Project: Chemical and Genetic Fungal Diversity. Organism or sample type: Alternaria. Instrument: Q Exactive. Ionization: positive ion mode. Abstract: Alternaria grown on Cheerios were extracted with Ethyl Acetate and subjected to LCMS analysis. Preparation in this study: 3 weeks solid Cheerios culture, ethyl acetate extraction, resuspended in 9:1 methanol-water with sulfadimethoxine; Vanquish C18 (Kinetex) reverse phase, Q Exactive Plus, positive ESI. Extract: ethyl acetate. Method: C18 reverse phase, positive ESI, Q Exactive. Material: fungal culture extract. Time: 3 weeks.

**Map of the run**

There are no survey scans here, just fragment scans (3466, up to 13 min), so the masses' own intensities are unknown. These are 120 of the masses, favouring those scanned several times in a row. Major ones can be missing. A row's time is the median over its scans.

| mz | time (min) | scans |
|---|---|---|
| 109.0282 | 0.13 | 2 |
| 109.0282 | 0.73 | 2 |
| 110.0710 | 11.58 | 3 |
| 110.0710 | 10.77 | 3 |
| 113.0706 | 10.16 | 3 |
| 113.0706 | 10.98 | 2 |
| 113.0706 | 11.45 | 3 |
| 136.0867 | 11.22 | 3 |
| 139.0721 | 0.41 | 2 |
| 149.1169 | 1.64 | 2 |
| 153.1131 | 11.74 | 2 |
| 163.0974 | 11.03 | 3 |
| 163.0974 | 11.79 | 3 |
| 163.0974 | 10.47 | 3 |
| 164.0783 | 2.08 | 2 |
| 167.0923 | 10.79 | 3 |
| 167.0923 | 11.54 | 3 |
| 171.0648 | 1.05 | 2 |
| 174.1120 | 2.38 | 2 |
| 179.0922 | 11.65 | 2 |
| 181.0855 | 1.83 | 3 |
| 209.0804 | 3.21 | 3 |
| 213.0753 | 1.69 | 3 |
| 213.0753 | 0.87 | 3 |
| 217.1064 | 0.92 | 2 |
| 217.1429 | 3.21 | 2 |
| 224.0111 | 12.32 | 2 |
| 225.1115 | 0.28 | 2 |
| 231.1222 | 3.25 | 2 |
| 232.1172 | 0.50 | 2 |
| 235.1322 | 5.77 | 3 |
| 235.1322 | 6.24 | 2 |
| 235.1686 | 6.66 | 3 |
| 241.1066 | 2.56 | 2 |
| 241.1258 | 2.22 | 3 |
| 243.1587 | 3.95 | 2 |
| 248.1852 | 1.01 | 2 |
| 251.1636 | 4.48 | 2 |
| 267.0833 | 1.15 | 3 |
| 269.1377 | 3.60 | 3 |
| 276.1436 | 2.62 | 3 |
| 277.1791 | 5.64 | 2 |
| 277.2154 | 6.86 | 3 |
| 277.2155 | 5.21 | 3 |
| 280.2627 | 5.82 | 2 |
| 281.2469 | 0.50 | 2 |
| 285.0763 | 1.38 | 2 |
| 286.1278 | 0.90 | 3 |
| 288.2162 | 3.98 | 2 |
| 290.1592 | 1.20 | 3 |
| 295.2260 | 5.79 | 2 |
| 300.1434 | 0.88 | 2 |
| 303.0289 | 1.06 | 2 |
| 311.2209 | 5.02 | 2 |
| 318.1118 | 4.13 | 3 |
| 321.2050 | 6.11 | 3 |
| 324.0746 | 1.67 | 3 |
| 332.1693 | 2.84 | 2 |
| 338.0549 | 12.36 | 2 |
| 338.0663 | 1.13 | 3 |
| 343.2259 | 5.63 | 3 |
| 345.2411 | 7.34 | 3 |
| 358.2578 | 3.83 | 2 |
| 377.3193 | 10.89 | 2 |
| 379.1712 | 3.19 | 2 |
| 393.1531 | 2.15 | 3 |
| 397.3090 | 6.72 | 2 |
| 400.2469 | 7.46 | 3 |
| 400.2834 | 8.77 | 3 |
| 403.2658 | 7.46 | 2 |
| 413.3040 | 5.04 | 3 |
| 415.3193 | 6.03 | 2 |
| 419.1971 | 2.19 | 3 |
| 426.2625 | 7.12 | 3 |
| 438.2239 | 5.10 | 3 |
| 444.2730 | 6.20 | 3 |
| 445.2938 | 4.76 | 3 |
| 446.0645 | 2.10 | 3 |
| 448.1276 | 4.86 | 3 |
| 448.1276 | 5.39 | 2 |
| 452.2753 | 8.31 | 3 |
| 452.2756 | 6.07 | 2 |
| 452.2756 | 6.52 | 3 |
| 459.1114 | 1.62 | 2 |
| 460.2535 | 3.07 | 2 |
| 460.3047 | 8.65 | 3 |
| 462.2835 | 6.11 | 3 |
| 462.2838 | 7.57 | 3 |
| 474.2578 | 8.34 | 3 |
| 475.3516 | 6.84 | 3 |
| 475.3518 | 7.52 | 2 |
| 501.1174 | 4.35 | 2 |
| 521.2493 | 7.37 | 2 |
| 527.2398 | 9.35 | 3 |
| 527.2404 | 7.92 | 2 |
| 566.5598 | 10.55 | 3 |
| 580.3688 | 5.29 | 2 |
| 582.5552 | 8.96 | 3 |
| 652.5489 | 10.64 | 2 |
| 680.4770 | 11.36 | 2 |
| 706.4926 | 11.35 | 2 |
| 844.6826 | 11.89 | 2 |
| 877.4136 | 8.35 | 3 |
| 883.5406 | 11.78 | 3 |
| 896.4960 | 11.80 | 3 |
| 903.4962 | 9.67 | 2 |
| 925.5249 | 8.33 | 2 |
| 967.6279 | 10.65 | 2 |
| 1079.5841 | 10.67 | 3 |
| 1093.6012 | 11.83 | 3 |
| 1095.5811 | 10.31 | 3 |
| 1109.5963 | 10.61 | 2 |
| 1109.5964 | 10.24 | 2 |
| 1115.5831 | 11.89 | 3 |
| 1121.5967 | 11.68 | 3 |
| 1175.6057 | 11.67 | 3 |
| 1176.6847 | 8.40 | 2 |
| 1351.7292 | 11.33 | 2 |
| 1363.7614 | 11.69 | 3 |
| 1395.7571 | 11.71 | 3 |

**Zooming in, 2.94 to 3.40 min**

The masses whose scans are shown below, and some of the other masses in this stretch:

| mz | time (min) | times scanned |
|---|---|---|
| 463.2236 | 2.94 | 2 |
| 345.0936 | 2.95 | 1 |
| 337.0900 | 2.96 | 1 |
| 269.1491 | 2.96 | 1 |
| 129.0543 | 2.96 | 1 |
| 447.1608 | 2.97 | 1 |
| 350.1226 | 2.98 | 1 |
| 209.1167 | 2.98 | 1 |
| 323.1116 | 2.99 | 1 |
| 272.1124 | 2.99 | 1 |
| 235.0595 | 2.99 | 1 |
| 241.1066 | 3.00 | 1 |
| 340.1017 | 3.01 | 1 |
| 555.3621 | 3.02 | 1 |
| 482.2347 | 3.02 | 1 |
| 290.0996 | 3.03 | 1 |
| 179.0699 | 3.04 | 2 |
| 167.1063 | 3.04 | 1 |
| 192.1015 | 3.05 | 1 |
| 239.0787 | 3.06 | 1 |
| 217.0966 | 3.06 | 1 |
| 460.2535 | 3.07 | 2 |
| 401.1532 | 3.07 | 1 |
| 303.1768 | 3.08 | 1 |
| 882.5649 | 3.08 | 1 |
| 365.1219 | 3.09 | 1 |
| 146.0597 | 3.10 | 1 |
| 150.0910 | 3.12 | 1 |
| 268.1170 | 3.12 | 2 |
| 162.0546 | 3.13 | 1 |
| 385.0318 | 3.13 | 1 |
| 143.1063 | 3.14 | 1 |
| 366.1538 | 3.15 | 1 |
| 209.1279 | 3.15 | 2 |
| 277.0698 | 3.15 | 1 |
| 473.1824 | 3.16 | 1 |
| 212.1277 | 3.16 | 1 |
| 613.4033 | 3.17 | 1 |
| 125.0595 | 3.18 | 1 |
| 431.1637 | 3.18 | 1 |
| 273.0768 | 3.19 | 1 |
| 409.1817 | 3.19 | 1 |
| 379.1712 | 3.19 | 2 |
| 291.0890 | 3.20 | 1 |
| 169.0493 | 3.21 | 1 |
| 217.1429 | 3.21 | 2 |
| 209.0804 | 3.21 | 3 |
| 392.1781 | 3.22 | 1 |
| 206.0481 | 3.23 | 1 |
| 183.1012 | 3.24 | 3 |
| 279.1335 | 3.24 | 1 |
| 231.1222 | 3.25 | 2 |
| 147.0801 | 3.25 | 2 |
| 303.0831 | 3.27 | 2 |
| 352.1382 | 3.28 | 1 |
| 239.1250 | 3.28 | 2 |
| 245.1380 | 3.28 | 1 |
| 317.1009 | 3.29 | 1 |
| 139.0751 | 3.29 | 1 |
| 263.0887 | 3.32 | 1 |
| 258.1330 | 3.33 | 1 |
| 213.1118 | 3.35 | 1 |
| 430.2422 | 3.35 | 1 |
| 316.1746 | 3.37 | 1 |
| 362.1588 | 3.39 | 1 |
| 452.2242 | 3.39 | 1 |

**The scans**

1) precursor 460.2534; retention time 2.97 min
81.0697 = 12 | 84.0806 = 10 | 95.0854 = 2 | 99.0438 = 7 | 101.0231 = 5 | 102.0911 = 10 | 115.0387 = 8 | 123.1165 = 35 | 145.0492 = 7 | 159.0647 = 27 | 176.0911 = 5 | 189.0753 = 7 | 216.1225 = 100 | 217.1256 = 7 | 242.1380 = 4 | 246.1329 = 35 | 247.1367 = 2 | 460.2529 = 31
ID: Ion formula probably C22H38NO9+. (p = 0.87).
Fragment ions:
  81.0697 C6H9+
  84.0806 C5H10N+
  99.0438 C5H7O2+
  101.0231 C4H5O3+
  102.0911 C5H12NO+
  115.0387 C5H7O3+
  123.1165 C9H15+
  145.0492 C6H9O4+
  159.0647 C7H11O4+
  176.0911 C7H14NO4+
  189.0753 C8H13O5+
  216.1225 C10H18NO4+
  242.1380 C12H20NO4+
  246.1329 C11H20NO5+
  460.2529 precursor

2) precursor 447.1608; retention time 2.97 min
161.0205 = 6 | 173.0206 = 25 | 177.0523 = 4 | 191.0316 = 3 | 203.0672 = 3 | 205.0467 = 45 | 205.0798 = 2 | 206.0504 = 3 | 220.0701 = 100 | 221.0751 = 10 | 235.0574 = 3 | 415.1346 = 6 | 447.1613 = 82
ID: [M+Na]+ of C21H28O9; a weak lead is COc1cc(C(O)C(CO)Oc2c(OC)cc(C(C)O)cc2OC)cc(OC)c1O or something close to it. (p = 0.50).
Ranked candidates for C21H28O9 [M+Na]+:
  COc1cc(C(O)C(CO)Oc2c(OC)cc(C(C)O)cc2OC)cc(OC)c1O 35%
  none of these 65%
Fragment ions:
  161.0205 C7H6NaO3+
  173.0206 C8H6NaO3+
  177.0523 C8H10NaO3+
  205.0467 C9H10NaO4+
  220.0701 C10H13NaO4+•
  415.1346 C20H24NaO8+ (CH4O lost)
  447.1613 precursor

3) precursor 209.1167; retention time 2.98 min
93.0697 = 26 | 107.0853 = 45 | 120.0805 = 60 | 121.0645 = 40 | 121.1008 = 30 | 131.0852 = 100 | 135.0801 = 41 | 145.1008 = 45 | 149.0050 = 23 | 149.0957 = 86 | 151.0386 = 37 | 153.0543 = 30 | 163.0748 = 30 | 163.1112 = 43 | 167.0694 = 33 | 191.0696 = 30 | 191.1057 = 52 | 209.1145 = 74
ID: Precursor loses H2O to 191.1057, CH2O2 to 163.1112, C2H4O2 to 149.0957, CH2O2 + H2O to 145.1008. Fragments with one fitting formula: 163.1112 C11H15O+, 153.0543 C8H9O3+, 149.0957 C10H13O+, 145.1008 C11H13+, 135.0801 C9H11O+, 131.0852 C10H11+, 121.1008 C9H13+, 121.0645 C8H9O+, 107.0853 C8H11+, 93.0697 C7H9+.

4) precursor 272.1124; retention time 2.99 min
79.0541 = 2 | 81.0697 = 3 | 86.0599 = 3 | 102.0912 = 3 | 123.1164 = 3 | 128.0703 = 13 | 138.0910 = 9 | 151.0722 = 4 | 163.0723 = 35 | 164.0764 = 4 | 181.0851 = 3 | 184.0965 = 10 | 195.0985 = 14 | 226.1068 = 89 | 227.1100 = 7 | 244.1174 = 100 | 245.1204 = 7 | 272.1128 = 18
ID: Ion formula probably C12H18NO6+. A better scan would help confirm this. (p = 0.84).
Fragment ions:
  128.0703 C6H10NO2+
  138.0910 C8H12NO+
  184.0965 C9H14NO3+ (C3H4O3 lost)
  226.1068 C11H16NO4+ (CH2O2 lost)
  244.1174 C11H18NO5+ (CO lost)
  272.1128 precursor

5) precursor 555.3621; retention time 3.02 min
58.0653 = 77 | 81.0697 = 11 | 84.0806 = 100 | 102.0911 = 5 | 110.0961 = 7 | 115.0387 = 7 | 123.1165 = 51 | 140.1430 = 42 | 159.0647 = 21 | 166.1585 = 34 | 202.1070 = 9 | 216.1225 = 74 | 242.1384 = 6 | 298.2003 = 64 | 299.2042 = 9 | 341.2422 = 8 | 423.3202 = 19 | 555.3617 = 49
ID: Ion C29H51N2O8+, likely [M+H]+ of C29H50N2O8; structure open. (p = 0.90).
Fragment ions:
  58.0653 C3H8N+
  81.0697 C6H9+
  84.0806 C5H10N+
  102.0911 C5H12NO+
  110.0961 C7H12N+
  115.0387 C5H7O3+
  123.1165 C9H15+
  140.1430 C9H18N+
  159.0647 C7H11O4+
  166.1585 C11H20N+
  202.1070 C9H16NO4+
  216.1225 C10H18NO4+
  242.1384 C12H20NO4+
  298.2003 C16H28NO4+
  341.2422 C18H33N2O4+
  423.3202 C24H43N2O4+
  555.3617 precursor

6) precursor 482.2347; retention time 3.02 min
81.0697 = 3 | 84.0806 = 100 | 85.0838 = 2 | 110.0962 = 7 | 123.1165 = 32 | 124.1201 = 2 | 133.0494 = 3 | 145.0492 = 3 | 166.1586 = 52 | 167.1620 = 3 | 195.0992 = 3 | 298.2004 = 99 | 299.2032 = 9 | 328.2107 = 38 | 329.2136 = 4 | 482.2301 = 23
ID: Ion C22H37NNaO9+, likely [M+Na]+ of C22H37NO9; structure open. This ion alone may not settle the call. (p = 0.81).
Fragment ions:
  84.0806 C5H10N+
  110.0962 C7H12N+
  123.1165 C9H15+
  166.1586 C11H20N+
  298.2004 C16H28NO4+
  328.2107 C17H30NO5+
  482.2301 precursor

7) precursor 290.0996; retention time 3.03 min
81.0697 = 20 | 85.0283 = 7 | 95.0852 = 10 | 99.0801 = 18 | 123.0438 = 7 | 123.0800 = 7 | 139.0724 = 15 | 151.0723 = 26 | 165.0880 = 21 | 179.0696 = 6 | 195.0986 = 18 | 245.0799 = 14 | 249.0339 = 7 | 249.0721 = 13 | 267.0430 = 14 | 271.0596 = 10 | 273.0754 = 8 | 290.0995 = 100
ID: Ion formula probably C13H17NNaO5+. (p = 0.63).
Fragment ions:
  81.0697 C6H9+
  85.0283 C4H5O2+
  95.0852 C7H11+
  99.0801 C6H11O+
  123.0438 C7H7O2+
  123.0800 C8H11O+
  139.0724 C6H12NaO2+
  151.0723 C7H12NaO2+
  165.0880 C8H14NaO2+
  179.0696 C10H11O3+
  249.0721 C11H14NaO5+ (C2H3N lost)
  290.0995 precursor

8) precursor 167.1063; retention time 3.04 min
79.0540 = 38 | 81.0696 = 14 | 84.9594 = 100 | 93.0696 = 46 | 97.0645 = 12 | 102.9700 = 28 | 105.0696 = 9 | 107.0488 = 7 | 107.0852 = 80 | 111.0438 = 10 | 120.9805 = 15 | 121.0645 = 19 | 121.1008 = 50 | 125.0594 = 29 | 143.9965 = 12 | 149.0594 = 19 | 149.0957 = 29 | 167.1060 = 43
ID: The ion is C10H15O2+. (p = 1.00).
Fragment ions:
  79.0540 C6H7+ (C4H8O2 lost)
  81.0696 C6H9+ (C4H6O2 lost)
  93.0696 C7H9+ (C3H6O2 lost)
  97.0645 C6H9O+ (C4H6O lost)
  105.0696 C8H9+ (C2H6O2 lost)
  107.0488 C7H7O+ (C3H8O lost)
  107.0852 C8H11+ (C2H4O2 lost)
  111.0438 C6H7O2+ (C4H8 lost)
  121.0645 C8H9O+ (C2H6O lost)
  121.1008 C9H13+ (CH2O2 lost)
  125.0594 C7H9O2+ (C3H6 lost)
  149.0957 C10H13O+ (H2O lost)
  167.1060 precursor

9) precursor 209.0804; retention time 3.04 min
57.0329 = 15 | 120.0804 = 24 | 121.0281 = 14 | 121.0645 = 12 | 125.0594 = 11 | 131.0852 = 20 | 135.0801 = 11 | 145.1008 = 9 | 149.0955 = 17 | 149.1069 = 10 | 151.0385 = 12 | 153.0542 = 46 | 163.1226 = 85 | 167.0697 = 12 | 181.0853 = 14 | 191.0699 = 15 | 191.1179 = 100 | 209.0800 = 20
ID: Precursor loses H2O to 191.0699, CO to 181.0853, C2H2O to 167.0697, C2H2O3 to 135.0801. Fragments with one fitting formula: 153.0542 C8H9O3+, 149.0955 C10H13O+, 135.0801 C9H11O+, 131.0852 C10H11+, 125.0594 C7H9O2+, 121.0645 C8H9O+, 57.0329 C3H5O+.

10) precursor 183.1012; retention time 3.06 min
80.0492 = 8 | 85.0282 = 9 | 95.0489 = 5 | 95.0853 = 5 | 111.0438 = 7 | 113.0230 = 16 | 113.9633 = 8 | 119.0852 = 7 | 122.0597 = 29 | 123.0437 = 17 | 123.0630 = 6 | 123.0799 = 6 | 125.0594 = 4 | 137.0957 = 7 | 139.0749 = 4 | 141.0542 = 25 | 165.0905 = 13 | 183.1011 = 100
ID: Ion C10H15O3+, likely [M+H]+ of C10H14O3; structure open. (p = 0.75).
Fragment ions:
  85.0282 C4H5O2+ (C6H10O lost)
  95.0489 C6H7O+ (C4H8O2 lost)
  95.0853 C7H11+ (C3H4O3 lost)
  111.0438 C6H7O2+ (C4H8O lost)
  113.0230 C5H5O3+ (C5H10 lost)
  119.0852 C9H11+ (CH2O2 + H2O lost)
  123.0437 C7H7O2+ (C3H8O lost)
  123.0799 C8H11O+ (C2H4O2 lost)
  125.0594 C7H9O2+ (C3H6O lost)
  137.0957 C9H13O+ (CH2O2 lost)
  139.0749 C8H11O2+ (C2H4O lost)
  141.0542 C7H9O3+ (C3H6 lost)
  165.0905 C10H13O2+ (H2O lost)
  183.1011 precursor

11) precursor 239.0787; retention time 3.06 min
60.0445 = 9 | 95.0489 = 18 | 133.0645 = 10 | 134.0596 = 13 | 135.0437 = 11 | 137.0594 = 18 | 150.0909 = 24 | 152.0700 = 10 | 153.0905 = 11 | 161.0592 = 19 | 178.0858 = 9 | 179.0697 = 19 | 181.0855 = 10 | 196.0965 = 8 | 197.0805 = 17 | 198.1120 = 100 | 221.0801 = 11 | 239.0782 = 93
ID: Ion formula probably C12H12N2NaO2+. This ion alone may not settle the call. (p = 0.84).
Fragment ions:
  60.0445 C2H6NO+
  95.0489 C6H7O+
  133.0645 C9H9O+
  134.0596 C8H8NO+
  135.0437 C8H7O2+
  137.0594 C8H9O2+
  152.0700 C8H10NO2+ (C4H2NNa lost)
  161.0592 C10H9O2+ (C2H3N2Na lost)
  179.0697 C11H10NNa+•
  197.0805 C11H12NNaO+•
  239.0782 precursor

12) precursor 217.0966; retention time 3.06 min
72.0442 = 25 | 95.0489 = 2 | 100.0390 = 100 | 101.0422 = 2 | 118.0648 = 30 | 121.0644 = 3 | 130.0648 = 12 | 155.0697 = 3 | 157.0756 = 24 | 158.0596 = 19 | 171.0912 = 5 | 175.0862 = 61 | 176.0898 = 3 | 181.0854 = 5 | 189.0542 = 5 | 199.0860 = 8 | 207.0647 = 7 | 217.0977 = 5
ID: [M+H]+ of C12H12N2O2, probably N-Acetyl-beta-oxotryptamine, CC(=O)NCC(=O)c1c[nH]c2ccccc12. (p = 0.70). Likely class: Indoles and derivatives.
Ranked candidates for C12H12N2O2 [M+H]+:
  N-Acetyl-beta-oxotryptamine, CC(=O)NCC(=O)c1c[nH]c2ccccc12 70%
  N-[(1S)-1-(1H-indol-3-yl)-2-oxoethyl]acetamide, CC(=O)NC(C=O)c1c[nH]c2ccccc12 4%
  none of these 26%
Fragment ions:
  72.0442 C3H6NO+
  100.0390 C4H6NO2+ (*C(=O)CNC(C)=O)
  118.0648 C8H8N+ (*c1c[nH]c2ccccc12)
  130.0648 C9H8N+ indolylmethyl (quinolinium)
  157.0756 C10H9N2+ (C2H4O2 lost)
  158.0596 C10H8NO+ (*CC(=O)c1c[nH]c2ccccc12)
  171.0912 C11H11N2+ (CH2O2 lost)
  175.0862 C10H11N2O+ (C2H2O lost)
  199.0860 C12H11N2O+ (H2O lost)
  217.0977 precursor

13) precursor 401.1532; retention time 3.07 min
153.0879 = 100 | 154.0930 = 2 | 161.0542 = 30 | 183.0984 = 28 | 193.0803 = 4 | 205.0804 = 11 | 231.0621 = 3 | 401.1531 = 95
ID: Ion formula probably C13H26KN6O6+. This ion alone may not settle the call. (p = 0.52).
Fragment ions:
  183.0984 C6H11N6O+
  401.1531 precursor

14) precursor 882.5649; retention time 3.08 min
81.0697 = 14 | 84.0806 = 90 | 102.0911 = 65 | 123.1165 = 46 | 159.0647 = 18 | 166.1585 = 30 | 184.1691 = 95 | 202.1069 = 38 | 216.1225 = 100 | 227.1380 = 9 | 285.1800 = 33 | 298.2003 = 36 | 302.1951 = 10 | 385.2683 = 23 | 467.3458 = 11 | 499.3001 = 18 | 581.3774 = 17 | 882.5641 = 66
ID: Fragments with one fitting formula: 166.1585 C11H20N+, 159.0647 C7H11O4+, 123.1165 C9H15+, 102.0911 C5H12NO+, 84.0806 C5H10N+, 81.0697 C6H9+. Commonly read as 84.0806 (lysine or pipecolate immonium), though other structures fit.

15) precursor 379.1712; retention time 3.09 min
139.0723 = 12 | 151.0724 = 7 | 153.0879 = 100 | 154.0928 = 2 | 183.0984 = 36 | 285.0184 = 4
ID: Formula candidates: C18H28NaO7+, score 0.25.

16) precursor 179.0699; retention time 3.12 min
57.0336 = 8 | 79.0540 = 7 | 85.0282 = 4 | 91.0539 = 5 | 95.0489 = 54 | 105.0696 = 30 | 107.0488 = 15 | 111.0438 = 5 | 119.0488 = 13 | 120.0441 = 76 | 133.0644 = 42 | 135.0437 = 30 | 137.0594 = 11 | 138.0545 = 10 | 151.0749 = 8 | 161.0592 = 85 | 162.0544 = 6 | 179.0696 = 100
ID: Ion C10H11O3+, likely [M+H]+ of C10H10O3; structure open. (p = 0.85).
Fragment ions:
  57.0336 C3H5O+
  79.0540 C6H7+
  85.0282 C4H5O2+ (C6H6O lost)
  91.0539 C7H7+ (C3H4O3 lost)
  95.0489 C6H7O+ (C4H4O2 lost)
  105.0696 C8H9+ (C2H2O3 lost)
  107.0488 C7H7O+ (C3H4O2 lost)
  111.0438 C6H7O2+ (C4H4O lost)
  119.0488 C8H7O+ (C2H4O2 lost)
  133.0644 C9H9O+ (CH2O2 lost)
  135.0437 C8H7O2+ (C2H4O lost)
  137.0594 C8H9O2+ (C2H2O lost)
  151.0749 C9H11O2+ (CO lost)
  161.0592 C10H9O2+ (H2O lost)
  179.0696 precursor

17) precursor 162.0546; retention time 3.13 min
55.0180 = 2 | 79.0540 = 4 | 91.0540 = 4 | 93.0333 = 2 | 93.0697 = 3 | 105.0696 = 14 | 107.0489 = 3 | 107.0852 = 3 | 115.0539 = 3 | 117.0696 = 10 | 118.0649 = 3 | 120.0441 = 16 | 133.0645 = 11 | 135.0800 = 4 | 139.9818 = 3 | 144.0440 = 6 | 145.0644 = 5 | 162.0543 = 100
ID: Ion formula probably C9H8NO2+.

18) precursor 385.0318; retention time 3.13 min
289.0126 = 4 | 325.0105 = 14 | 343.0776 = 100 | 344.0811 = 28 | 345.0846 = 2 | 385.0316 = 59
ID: Ion formula probably C14H16Cl2N2NaO5+. This ion alone may not settle the call. Much of the strong signal is not assigned to this ion.

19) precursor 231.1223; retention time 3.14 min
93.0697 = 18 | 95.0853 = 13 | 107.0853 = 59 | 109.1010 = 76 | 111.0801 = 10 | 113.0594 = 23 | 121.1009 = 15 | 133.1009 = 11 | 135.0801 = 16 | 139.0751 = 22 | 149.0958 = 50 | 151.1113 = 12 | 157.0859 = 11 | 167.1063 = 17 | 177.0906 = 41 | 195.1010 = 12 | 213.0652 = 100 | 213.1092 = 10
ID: Ion C11H19O5+, likely [M+H]+ of C11H18O5; structure open. (p = 0.90).
Fragment ions:
  93.0697 C7H9+
  95.0853 C7H11+
  107.0853 C8H11+
  109.1010 C8H13+
  111.0801 C7H11O+
  113.0594 C6H9O2+
  121.1009 C9H13+
  133.1009 C10H13+
  135.0801 C9H11O+
  139.0751 C8H11O2+ (C3H8O3 lost)
  149.0958 C10H13O+
  151.1113 C10H15O+ (CH4O4 lost)
  157.0859 C8H13O3+ (C3H6O2 lost)
  167.1063 C10H15O2+ (CH2O2 + H2O lost)
  177.0906 C11H13O2+ (3 H2O lost)
  195.1010 C11H15O3+ (2 H2O lost)

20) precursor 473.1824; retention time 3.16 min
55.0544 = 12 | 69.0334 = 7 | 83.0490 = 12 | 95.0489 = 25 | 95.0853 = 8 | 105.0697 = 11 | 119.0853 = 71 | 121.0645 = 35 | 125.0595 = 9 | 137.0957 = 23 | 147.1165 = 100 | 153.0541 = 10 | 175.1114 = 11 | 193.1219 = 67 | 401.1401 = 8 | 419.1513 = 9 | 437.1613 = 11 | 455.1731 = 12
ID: Precursor loses H2O to 455.1731, 2 H2O to 437.1613. Formula candidates: C22H33O9S+, score 0.87. Top candidate: [M+H]+ of C22H32O9S. Under C22H33O9S+: assigned ions: 455.1731 C22H31O8S+, 437.1613 C22H29O7S+, 419.1513 C22H27O6S+, 401.1401 C22H25O5S+, 193.1219 C12H17O2+, 175.1114 C12H15O+, 153.0541 C8H9O3+, 147.1165 C11H15+, 137.0957 C9H13O+, 125.0595 C7H9O2+, 121.0645 C8H9O+, 119.0853 C9H11+, 105.0697 C8H9+, 95.0853 C7H11+, 95.0489 C6H7O+, 83.0490 C5H7O+, 69.0334 C4H5O+, 55.0544 C4H7+.

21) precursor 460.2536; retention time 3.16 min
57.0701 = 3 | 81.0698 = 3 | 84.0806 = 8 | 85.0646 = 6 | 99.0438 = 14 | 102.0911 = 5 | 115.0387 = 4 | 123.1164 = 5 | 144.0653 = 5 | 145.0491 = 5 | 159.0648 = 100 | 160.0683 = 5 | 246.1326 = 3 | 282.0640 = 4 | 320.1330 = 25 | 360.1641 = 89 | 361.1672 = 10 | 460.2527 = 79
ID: Elutes with scan 6, and together they fit one molecule, C22H37NO9, as [M+Na]+ there and [M+H]+ here. That would make the ion C22H38NO9+.
Ranked candidates for C22H37NO9 [M+H]+:
  COC(=O)CCC(=O)OCCOC(=O)CCC(=O)OCCN1C(C)(C)CC(O)CC1(C)C (in silico) 18%
  none of these 82%
Fragment ions:
  84.0806 C5H10N+
  85.0646 C5H9O+
  99.0438 C5H7O2+
  102.0911 C5H12NO+
  123.1164 C9H15+
  144.0653 C6H10NO3+
  145.0491 C6H9O4+
  159.0648 C7H11O4+
  320.1330 C13H22NO8+
  360.1641 C16H26NO8+
  460.2527 precursor

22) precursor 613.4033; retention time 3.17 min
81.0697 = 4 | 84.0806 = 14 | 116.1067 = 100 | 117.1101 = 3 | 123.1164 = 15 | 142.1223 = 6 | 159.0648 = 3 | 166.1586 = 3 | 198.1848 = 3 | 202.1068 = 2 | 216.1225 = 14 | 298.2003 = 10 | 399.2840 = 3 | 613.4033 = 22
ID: Ion formula probably C32H57N2O9+. (p = 0.78).
Fragment ions:
  81.0697 C6H9+
  84.0806 C5H10N+
  116.1067 C6H14NO+
  123.1164 C9H15+
  142.1223 C8H16NO+
  216.1225 C10H18NO4+
  298.2003 C16H28NO4+
  613.4033 precursor

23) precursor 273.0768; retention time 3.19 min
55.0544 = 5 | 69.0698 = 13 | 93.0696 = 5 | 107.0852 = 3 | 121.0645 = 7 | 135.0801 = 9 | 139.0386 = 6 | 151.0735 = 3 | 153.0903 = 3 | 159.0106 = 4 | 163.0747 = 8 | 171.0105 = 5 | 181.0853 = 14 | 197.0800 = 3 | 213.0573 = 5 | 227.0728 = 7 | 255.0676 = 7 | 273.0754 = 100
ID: Fragments with one fitting formula: 139.0386 C7H7O3+, 135.0801 C9H11O+, 121.0645 C8H9O+, 107.0852 C8H11+, 93.0696 C7H9+, 69.0698 C5H9+, 55.0544 C4H7+.

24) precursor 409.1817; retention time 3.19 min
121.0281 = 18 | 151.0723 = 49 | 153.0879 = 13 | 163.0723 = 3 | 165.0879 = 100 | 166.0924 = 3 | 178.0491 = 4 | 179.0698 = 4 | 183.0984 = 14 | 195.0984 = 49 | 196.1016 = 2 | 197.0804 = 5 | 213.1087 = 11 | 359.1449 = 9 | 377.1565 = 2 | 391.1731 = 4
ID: Formula candidates: C19H30NaO8+, score 0.34.

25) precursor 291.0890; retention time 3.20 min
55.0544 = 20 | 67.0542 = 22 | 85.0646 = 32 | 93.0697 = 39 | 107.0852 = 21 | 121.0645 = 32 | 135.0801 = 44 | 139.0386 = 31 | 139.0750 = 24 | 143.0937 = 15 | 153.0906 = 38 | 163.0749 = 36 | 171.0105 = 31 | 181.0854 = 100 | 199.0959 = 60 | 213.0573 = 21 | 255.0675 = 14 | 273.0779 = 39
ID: Ion C12H19O6S+, likely [M+H]+ of C12H18O6S; structure open. (p = 0.84).
Fragment ions:
  55.0544 C4H7+
  67.0542 C5H7+
  85.0646 C5H9O+
  93.0697 C7H9+
  107.0852 C8H11+
  121.0645 C8H9O+
  135.0801 C9H11O+
  139.0386 C7H7O3+
  139.0750 C8H11O2+
  153.0906 C9H13O2+
  163.0749 C10H11O2+
  171.0105 C7H7O3S+
  181.0854 C10H13O3+
  199.0959 C10H15O4+ (C2H4O2S lost)
  213.0573 C10H13O3S+ (C2H6O3 lost)
  255.0675 C12H15O4S+ (2 H2O lost)
  273.0779 C12H17O5S+ (H2O lost)

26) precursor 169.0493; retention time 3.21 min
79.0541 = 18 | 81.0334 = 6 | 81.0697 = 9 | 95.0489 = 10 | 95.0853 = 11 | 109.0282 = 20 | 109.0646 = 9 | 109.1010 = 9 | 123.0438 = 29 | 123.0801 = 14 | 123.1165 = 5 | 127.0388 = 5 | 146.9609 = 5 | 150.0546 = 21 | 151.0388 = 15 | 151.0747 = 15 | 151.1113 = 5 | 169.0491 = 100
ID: Ion C8H9O4+, likely [M+H]+ of C8H8O4; structure open. (p = 0.80).
Ranked candidates for C8H8O4 [M+H]+:
  Norcantharidin, O=C1OC(=O)C2C3CCC(O3)C12 9%
  5,7,9-trioxatricyclo[6.3.0.02,6]undec-10-en-4-one, O=C1CC2C(O1)OC1OC=CC12 4%
  none of these 87%
Fragment ions:
  79.0541 C6H7+ (C2H2O4 lost)
  81.0334 C5H5O+ (C3H4O3 lost)
  81.0697 C6H9+ (C2O4 lost)
  95.0489 C6H7O+ (C2H2O3 lost)
  109.0282 C6H5O2+ (C2H4O2 lost)
  123.0438 C7H7O2+ (CH2O2 lost)
  127.0388 C6H7O3+ (C2H2O lost)
  151.0388 C8H7O3+ (H2O lost)
  169.0491 precursor

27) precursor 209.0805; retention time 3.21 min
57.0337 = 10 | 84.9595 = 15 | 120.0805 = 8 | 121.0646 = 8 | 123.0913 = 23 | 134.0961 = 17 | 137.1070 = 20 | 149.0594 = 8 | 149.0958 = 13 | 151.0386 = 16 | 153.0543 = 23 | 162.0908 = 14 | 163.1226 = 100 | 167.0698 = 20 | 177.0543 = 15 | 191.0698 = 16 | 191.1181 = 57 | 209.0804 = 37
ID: The ion is C11H13O4+.

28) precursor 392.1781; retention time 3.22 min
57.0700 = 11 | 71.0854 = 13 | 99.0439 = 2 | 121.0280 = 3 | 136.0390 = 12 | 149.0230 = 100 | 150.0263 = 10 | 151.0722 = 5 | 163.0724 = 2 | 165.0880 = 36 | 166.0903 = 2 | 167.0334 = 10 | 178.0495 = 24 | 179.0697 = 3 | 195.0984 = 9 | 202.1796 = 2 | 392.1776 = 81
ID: Ion C17H27N3NaO6+, likely [M+Na]+ of C17H27N3O6; structure open. (p = 0.80). Likely class: Carboxylic acids and derivatives. This ion alone may not settle the call.
Fragment ions:
  57.0700 C4H9+
  71.0854 C5H11+
  136.0390 C7H6NO2+
  149.0230 C8H5O3+
  151.0722 C7H12NaO2+
  165.0880 C8H14NaO2+
  167.0334 C8H7O4+
  178.0495 C9H8NO3+
  195.0984 C9H16NaO3+
  392.1776 precursor

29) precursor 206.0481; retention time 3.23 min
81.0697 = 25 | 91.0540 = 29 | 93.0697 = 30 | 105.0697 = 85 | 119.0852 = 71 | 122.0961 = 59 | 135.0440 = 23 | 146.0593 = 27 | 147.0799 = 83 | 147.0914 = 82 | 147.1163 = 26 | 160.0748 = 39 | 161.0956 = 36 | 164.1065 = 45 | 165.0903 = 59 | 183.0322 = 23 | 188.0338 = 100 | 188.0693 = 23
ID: Fragments with one fitting formula: 160.0748 C10H10NO+, 91.0540 C7H7+, 81.0697 C6H9+. Commonly read as 91.0540 (benzyl or tropylium), though other structures fit.

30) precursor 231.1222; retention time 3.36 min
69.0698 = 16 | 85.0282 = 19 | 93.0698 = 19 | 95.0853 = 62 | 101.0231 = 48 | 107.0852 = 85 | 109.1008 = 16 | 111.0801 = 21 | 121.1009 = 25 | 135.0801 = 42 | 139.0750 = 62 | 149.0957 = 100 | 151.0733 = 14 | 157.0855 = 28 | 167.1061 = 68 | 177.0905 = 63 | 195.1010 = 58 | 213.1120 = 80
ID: Ion C11H19O5+, likely [M+H]+ of C11H18O5; structure open. (p = 0.80).
Fragment ions:
  69.0698 C5H9+
  85.0282 C4H5O2+
  93.0698 C7H9+
  95.0853 C7H11+
  101.0231 C4H5O3+
  107.0852 C8H11+
  109.1008 C8H13+
  111.0801 C7H11O+
  121.1009 C9H13+
  135.0801 C9H11O+
  139.0750 C8H11O2+ (C3H8O3 lost)
  149.0957 C10H13O+
  157.0855 C8H13O3+ (C3H6O2 lost)
  167.1061 C10H15O2+ (CH2O2 + H2O lost)
  177.0905 C11H13O2+ (3 H2O lost)
  195.1010 C11H15O3+ (2 H2O lost)
  213.1120 C11H17O4+ (H2O lost)

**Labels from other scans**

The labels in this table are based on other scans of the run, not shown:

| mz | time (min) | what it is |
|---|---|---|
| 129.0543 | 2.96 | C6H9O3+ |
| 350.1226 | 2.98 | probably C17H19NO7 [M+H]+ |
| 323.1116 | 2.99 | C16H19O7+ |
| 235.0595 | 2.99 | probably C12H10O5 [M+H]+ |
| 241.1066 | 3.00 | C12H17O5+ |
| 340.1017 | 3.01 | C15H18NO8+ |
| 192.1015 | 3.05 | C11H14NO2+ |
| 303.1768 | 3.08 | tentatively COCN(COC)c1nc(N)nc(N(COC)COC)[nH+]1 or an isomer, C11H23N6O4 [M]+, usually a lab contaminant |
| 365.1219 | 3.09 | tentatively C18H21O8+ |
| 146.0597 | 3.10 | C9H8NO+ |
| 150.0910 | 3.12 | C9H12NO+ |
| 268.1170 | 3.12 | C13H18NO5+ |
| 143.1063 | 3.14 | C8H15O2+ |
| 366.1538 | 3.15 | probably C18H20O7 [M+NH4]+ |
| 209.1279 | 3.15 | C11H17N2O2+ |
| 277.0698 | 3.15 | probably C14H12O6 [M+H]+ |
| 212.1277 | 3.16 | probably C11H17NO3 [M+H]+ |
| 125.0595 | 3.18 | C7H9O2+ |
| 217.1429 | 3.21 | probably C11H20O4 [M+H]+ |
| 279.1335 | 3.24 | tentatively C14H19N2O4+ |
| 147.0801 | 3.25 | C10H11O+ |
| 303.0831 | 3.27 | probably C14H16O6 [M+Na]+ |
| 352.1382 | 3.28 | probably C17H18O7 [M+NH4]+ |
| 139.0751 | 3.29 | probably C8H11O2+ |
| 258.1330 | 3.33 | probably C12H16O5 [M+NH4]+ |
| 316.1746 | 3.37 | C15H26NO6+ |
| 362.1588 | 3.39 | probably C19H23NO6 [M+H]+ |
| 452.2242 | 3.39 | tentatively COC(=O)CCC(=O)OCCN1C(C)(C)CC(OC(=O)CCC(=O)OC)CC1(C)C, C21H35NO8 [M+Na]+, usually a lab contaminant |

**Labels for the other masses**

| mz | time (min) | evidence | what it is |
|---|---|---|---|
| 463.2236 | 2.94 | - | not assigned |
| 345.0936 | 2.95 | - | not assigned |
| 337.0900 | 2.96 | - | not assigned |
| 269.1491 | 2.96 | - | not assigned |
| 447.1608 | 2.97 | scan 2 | tentatively COc1cc(C(O)C(CO)Oc2c(OC)cc(C(C)O)cc2OC)cc(OC)c1O or an isomer, C21H28O9 [M+Na]+ |
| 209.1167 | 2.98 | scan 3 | not assigned |
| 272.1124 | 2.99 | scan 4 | tentatively C12H18NO6+ |
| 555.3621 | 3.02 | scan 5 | probably C29H50N2O8 [M+H]+ |
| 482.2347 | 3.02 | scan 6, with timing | probably [M+Na]+ of the molecule that gives 460.2535 (C22H37NO9) |
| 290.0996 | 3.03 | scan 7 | tentatively C13H17NNaO5+ |
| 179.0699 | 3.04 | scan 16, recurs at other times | probably C10H10O3 [M+H]+ (perhaps background, or a peak's tail) |
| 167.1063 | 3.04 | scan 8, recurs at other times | C10H15O2+ (perhaps background, or a peak's tail) |
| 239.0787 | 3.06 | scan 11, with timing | probably [M+Na]+ of the molecule that gives 217.0966 (likely N-Acetyl-beta-oxotryptamine) |
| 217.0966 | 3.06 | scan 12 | likely N-Acetyl-beta-oxotryptamine, C12H12N2O2 [M+H]+ |
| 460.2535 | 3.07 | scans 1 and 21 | probably C22H37NO9 [M+H]+ |
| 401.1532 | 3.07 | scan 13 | tentatively C13H26KN6O6+ |
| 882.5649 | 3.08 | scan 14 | not assigned |
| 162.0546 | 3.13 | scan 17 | tentatively C9H8NO2+ |
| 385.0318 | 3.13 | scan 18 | tentatively C14H16Cl2N2NaO5+ (the spectrum may be mixed) |
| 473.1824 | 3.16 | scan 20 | not assigned |
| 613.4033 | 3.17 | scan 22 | tentatively C32H57N2O9+ |
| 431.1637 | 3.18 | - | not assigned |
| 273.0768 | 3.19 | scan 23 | not assigned |
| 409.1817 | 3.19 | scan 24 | not assigned |
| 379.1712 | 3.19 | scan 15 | not assigned |
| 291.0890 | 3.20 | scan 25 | probably C12H18O6S [M+H]+ |
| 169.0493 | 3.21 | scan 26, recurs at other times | probably C8H8O4 [M+H]+ (perhaps background, or a peak's tail) |
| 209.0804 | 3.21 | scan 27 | probably C11H13O4+ |
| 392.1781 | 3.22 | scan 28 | probably C17H27N3O6 [M+Na]+ |
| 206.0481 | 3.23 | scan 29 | not assigned |
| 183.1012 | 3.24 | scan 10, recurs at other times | probably C10H14O3 [M+H]+ (perhaps background, or a peak's tail) |
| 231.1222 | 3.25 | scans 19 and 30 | probably C11H18O5 [M+H]+ |
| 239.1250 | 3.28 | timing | probably [M+Na]+ of the molecule that gives 217.1429 (C11H20O4) |
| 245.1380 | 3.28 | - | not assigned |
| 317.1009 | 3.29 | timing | probably [M+H-H2O]+ of the molecule that gives 352.1382 (C17H18O7) |
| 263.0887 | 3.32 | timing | probably [M+Na]+ of the molecule that gives 258.1330 (C12H16O5) |
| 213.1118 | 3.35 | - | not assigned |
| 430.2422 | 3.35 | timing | probably [M+H]+ of the molecule that gives 452.2242 (C21H35NO8), usually a lab contaminant |

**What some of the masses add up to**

- At 3.06 min, 2 masses probably come from one molecule, likely N-Acetyl-beta-oxotryptamine (C12H12N2O2): 217.0966 [M+H]+ and 239.0787 [M+Na]+.
- At 3.07 min, 2 masses probably come from one molecule, C22H37NO9: 460.2535 [M+H]+ and 482.2347 [M+Na]+.
- At 3.21 min, 2 masses probably come from one molecule, C11H20O4: 217.1429 [M+H]+ and 239.1250 [M+Na]+.
- At 3.28 min, 2 masses probably come from one molecule, C17H18O7: 352.1382 [M+NH4]+ and 317.1009 [M+H-H2O]+.
- At 3.33 min, 2 masses probably come from one molecule, C12H16O5: 258.1330 [M+NH4]+ and 263.0887 [M+Na]+.
- At 3.39 min, 2 masses probably come from one molecule, tentatively COC(=O)CCC(=O)OCCN1C(C)(C)CC(OC(=O)CCC(=O)OC)CC1(C)C (C21H35NO8), usually a lab contaminant: 452.2242 [M+Na]+ and 430.2422 [M+H]+.